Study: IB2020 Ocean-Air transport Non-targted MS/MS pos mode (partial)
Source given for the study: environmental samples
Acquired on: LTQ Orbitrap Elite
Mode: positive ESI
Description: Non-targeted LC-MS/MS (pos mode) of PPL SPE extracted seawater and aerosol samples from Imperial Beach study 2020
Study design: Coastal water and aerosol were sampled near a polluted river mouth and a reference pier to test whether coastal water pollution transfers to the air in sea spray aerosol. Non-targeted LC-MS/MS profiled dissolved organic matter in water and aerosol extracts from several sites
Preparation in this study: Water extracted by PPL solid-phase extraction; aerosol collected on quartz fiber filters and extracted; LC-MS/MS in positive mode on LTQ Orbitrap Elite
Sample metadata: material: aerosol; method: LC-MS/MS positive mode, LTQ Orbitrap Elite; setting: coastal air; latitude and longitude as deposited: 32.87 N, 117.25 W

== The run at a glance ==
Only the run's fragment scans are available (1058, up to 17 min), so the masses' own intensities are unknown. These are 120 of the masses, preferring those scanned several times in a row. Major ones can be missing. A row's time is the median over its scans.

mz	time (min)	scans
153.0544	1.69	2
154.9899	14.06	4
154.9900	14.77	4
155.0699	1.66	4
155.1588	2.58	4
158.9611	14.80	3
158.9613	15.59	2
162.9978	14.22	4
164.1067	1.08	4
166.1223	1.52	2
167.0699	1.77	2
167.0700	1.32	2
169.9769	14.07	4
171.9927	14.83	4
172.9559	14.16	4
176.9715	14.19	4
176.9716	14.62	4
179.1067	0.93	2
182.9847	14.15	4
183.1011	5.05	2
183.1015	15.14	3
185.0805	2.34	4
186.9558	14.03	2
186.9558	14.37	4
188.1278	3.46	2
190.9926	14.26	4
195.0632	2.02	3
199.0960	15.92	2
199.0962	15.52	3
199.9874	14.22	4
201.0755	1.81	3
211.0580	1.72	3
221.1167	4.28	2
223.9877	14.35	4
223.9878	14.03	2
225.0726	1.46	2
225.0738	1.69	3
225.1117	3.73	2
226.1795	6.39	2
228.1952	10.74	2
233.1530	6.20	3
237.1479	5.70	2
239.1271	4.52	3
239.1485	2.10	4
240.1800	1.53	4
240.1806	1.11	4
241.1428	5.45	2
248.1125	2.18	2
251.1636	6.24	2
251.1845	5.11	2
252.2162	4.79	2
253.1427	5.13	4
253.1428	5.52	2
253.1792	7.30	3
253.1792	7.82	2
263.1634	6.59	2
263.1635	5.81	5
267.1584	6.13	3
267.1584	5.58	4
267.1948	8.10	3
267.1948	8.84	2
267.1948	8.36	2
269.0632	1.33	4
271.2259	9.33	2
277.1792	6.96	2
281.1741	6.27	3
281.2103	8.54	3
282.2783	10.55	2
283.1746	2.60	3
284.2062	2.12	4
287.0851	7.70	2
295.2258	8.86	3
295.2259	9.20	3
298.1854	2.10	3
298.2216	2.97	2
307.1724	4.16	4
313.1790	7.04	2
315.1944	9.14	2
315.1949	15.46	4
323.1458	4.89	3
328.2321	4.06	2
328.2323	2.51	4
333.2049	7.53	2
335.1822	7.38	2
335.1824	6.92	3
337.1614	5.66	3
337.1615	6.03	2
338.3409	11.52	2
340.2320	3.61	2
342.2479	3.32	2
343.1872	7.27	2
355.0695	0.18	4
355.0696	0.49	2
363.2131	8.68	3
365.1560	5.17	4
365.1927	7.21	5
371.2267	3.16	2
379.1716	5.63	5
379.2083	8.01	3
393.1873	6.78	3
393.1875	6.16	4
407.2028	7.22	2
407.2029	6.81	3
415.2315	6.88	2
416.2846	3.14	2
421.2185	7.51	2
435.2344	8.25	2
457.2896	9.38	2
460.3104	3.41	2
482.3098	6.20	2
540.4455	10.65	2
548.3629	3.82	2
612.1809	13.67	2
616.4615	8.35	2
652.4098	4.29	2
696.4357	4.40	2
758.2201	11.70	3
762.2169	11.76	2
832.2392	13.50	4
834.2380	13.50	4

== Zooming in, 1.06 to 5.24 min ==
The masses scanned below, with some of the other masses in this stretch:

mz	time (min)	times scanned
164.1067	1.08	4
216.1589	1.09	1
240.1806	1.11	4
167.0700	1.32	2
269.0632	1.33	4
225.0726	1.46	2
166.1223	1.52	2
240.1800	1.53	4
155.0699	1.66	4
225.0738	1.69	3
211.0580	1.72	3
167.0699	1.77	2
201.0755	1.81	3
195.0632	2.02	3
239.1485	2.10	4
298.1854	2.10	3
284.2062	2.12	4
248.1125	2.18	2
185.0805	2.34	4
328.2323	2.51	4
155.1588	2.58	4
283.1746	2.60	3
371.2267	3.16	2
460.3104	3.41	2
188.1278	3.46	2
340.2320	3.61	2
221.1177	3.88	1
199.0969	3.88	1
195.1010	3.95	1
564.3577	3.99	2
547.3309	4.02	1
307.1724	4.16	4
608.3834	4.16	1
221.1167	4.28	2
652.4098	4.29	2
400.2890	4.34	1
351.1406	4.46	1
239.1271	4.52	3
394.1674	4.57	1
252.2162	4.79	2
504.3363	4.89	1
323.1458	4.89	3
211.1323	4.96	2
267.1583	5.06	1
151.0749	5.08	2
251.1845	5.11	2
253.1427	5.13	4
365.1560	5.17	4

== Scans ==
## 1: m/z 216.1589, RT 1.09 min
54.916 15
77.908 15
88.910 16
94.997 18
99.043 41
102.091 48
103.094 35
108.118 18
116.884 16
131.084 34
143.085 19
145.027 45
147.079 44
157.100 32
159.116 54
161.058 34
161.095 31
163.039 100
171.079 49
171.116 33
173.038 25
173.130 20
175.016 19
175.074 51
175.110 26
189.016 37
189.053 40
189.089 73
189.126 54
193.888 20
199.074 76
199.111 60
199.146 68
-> Best ion formula, uncertain: C11H22NO3+. Much of the strong signal is not assigned to this ion.

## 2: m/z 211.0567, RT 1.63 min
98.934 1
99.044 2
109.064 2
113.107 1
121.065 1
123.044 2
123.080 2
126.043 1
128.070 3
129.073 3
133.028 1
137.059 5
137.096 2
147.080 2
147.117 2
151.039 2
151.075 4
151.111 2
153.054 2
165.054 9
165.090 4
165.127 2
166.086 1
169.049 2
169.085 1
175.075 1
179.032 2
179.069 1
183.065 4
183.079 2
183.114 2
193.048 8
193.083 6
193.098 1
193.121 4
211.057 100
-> Small ions: 169.049 C8H9O4+, 109.064 C7H9O+, 99.044 C5H7O2+. Formula: undetermined. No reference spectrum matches.

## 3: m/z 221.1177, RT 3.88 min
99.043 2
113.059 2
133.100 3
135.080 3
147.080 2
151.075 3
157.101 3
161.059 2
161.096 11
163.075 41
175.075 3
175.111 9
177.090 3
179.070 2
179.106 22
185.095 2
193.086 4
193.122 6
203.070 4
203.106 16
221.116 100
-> Neutral losses: H2O to 203.106, CH2O2 to 175.111, C2H4O2 to 161.096. Small ions: 157.101 C12H13+, 151.075 C9H11O2+, 135.080 C9H11O+, 133.100 C10H13+. Formula: undetermined. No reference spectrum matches.

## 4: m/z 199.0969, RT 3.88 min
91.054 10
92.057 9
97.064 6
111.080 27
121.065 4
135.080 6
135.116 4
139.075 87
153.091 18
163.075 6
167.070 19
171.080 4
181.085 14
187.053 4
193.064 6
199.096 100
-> Neutral losses: H2O to 181.085, CH4O to 167.070, CH2O2 to 153.091, C2H4O2 to 139.075. Small ions: 167.070 C9H11O3+, 153.091 C9H13O2+, 139.075 C8H11O2+, 111.080 C7H11O+, 91.054 C7H7+. Formula: undetermined. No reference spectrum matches.

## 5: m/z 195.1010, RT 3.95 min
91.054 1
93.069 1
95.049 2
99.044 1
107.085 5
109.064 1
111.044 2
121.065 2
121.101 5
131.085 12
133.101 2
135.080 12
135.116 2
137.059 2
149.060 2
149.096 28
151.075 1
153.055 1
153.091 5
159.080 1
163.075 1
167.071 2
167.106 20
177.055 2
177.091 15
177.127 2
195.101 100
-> Ion C11H15O3+, likely [M+H]+ of C11H14O3; structure open. Confidence 0.78.

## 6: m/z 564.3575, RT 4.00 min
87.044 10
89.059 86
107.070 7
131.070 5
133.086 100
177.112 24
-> [M+NH4]+ of C24H50O13. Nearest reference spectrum dodecaethylene glycol, C(COCCOCCO)OCCOCCOCCOCCOCCOCCOCCOCCOCCO; the fit is partial, so an isomer is as likely. Class: Organic oxygen compounds / Organooxygen compounds.

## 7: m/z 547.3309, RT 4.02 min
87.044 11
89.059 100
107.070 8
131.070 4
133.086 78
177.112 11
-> Appears at about the same time as scan 6, and the two masses fit one molecule, C24H50O13, as [M+NH4]+ there and [M+H]+ here. [M+H]+ of C24H50O13, probably dodecaethylene glycol, OCCOCCOCCOCCOCCOCCOCCOCCOCCOCCOCCOCCO. Confidence 0.84. Likely class: Organooxygen compounds.
Candidates for C24H50O13 [M+H]+, with the chance of each:
- dodecaethylene glycol, OCCOCCOCCOCCOCCOCCOCCOCCOCCOCCOCCOCCO: 0.84
- none of these: 0.16

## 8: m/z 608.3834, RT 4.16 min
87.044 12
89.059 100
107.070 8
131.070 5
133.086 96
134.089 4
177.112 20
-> [M+NH4]+ of C26H54O14. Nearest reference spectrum HO-PEG13-OH, OCCOCCOCCOCCOCCOCCOCCOCCOCCOCCOCCOCCOCCO; the fit is partial, so an isomer is as likely.

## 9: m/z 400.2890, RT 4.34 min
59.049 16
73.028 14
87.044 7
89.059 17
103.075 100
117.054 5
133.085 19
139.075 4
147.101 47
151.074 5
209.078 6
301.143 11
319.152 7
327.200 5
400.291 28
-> Small ions: 147.101 C7H15O3+, 133.085 C6H13O3+, 103.075 C5H11O2+, 89.059 C4H9O2+, 73.028 C3H5O2+. Commonly read as 133.085 (polyethylene glycol unit), 89.059 (polyethylene glycol unit), though other structures fit. Formula: undetermined. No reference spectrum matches.

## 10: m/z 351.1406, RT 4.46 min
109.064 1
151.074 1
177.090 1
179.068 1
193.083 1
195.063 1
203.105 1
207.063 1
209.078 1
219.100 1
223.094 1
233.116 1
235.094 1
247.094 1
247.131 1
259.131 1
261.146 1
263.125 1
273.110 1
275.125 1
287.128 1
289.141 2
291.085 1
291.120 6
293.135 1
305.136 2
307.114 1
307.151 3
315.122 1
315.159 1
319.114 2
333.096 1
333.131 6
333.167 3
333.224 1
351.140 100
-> Neutral losses: H2O to 333.131, CH4O to 319.114, CO2 to 307.151, C2H4O2 to 291.120. Ion C16H24NaO7+, likely [M+Na]+ of C16H24O7; structure open. Confidence 0.79.

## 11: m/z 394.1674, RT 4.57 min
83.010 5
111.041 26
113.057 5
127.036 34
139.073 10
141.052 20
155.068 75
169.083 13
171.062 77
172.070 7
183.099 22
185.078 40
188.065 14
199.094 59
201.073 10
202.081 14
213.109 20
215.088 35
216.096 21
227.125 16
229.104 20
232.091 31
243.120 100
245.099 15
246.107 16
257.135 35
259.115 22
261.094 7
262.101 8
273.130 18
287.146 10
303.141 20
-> Ranked ion formulas (unconfirmed): C14H29NNaO10+ 0.10. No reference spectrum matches.

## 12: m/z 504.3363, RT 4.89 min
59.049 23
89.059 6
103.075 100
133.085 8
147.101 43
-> Tentatively COCCOCCOCCOCCOCCOCCOCCOCCOCCOCCOC or a related isomer (C22H46O11, [M+NH4]+). Confidence 0.50. Likely class: Organooxygen compounds.
Candidates for C22H46O11 [M+NH4]+, with the chance of each:
- COCCOCCOCCOCCOCCOCCOCCOCCOCCOCCOC: 0.41
- none of these: 0.59

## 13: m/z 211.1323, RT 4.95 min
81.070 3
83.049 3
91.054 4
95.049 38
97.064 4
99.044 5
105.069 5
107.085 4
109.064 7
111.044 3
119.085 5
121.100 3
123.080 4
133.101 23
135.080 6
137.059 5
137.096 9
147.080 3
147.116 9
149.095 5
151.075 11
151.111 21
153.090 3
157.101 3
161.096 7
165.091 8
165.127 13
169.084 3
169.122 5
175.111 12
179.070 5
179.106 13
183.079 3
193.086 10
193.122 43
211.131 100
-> C12H19O3+ fits the precursor's mass; [M+H]+ of C12H18O3. Structure not assigned.

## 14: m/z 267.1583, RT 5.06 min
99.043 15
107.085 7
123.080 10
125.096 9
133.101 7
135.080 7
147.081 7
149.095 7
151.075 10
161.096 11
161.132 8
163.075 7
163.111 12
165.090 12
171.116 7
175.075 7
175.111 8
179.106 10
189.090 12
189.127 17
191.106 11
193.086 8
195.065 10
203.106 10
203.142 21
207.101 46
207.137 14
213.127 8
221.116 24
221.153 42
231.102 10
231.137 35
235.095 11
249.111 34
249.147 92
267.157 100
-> Composition C15H23O4+; not identified further. Confidence 1.00.

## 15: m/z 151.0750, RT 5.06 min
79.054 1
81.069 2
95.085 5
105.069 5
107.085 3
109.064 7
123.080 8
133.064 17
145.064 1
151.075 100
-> Composition C9H11O2+; not identified further. Confidence 1.00.

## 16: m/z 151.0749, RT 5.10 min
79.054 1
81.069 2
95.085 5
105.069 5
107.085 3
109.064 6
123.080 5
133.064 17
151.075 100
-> Composition C9H11O2+; not identified further. Confidence 1.00.

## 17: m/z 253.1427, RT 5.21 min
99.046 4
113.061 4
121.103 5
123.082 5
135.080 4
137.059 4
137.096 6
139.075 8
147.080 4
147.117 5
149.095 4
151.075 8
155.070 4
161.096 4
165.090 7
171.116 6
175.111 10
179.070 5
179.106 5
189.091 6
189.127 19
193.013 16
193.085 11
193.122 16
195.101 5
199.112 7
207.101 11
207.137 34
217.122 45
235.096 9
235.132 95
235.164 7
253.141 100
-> Ion C14H21O4+, likely [M+H]+ of C14H20O4; structure open. Confidence 0.88.

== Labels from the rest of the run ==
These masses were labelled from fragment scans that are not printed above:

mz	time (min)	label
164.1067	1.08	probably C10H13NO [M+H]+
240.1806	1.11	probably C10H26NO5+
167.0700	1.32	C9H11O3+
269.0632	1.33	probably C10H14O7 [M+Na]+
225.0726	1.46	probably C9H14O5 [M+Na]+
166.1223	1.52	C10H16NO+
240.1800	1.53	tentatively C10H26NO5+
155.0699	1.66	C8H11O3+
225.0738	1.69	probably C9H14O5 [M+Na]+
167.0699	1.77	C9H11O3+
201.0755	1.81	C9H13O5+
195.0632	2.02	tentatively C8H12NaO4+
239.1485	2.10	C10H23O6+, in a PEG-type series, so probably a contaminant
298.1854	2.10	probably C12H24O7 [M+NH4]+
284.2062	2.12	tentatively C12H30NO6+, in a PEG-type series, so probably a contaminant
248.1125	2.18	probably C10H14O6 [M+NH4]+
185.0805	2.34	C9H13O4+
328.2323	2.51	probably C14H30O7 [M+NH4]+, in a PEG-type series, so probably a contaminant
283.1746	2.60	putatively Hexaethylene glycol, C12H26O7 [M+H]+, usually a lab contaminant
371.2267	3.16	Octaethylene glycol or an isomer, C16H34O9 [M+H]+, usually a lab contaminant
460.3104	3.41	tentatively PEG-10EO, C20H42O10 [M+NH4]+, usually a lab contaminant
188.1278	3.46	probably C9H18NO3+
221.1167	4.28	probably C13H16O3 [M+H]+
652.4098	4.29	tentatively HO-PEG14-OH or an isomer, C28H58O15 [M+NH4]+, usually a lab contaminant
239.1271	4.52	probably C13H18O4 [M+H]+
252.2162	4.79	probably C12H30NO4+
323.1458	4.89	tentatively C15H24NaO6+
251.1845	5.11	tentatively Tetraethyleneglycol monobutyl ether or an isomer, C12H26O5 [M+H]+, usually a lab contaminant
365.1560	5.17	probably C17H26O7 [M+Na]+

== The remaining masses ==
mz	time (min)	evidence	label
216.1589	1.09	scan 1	tentatively C11H22NO3+ (the spectrum may be mixed)
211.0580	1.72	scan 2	unknown
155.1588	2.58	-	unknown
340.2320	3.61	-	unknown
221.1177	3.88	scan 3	unknown
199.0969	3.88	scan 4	unknown
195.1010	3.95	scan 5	probably C11H14O3 [M+H]+
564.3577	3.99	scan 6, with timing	probably [M+NH4]+ of the molecule that gives 547.3309 (likely dodecaethylene glycol), usually a lab contaminant
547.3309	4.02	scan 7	likely dodecaethylene glycol, C24H50O13 [M+H]+, usually a lab contaminant
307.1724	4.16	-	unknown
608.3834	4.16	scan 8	tentatively HO-PEG13-OH or an isomer, C26H54O14 [M+NH4]+, usually a lab contaminant
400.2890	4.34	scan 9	unknown
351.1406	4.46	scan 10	probably C16H24O7 [M+Na]+
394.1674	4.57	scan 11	unknown
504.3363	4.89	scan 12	tentatively COCCOCCOCCOCCOCCOCCOCCOCCOCCOCCOC or an isomer, C22H46O11 [M+NH4]+, usually a lab contaminant
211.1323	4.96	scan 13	probably C12H18O3 [M+H]+
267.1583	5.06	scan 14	C15H23O4+
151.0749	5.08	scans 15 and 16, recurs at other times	C9H11O2+ (perhaps background, or a peak's tail)
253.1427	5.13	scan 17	probably C14H20O4 [M+H]+

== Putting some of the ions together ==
- At 4.02 min, 2 masses probably come from one molecule, likely dodecaethylene glycol (C24H50O13), usually a lab contaminant: 547.3309 [M+H]+ and 564.3577 [M+NH4]+.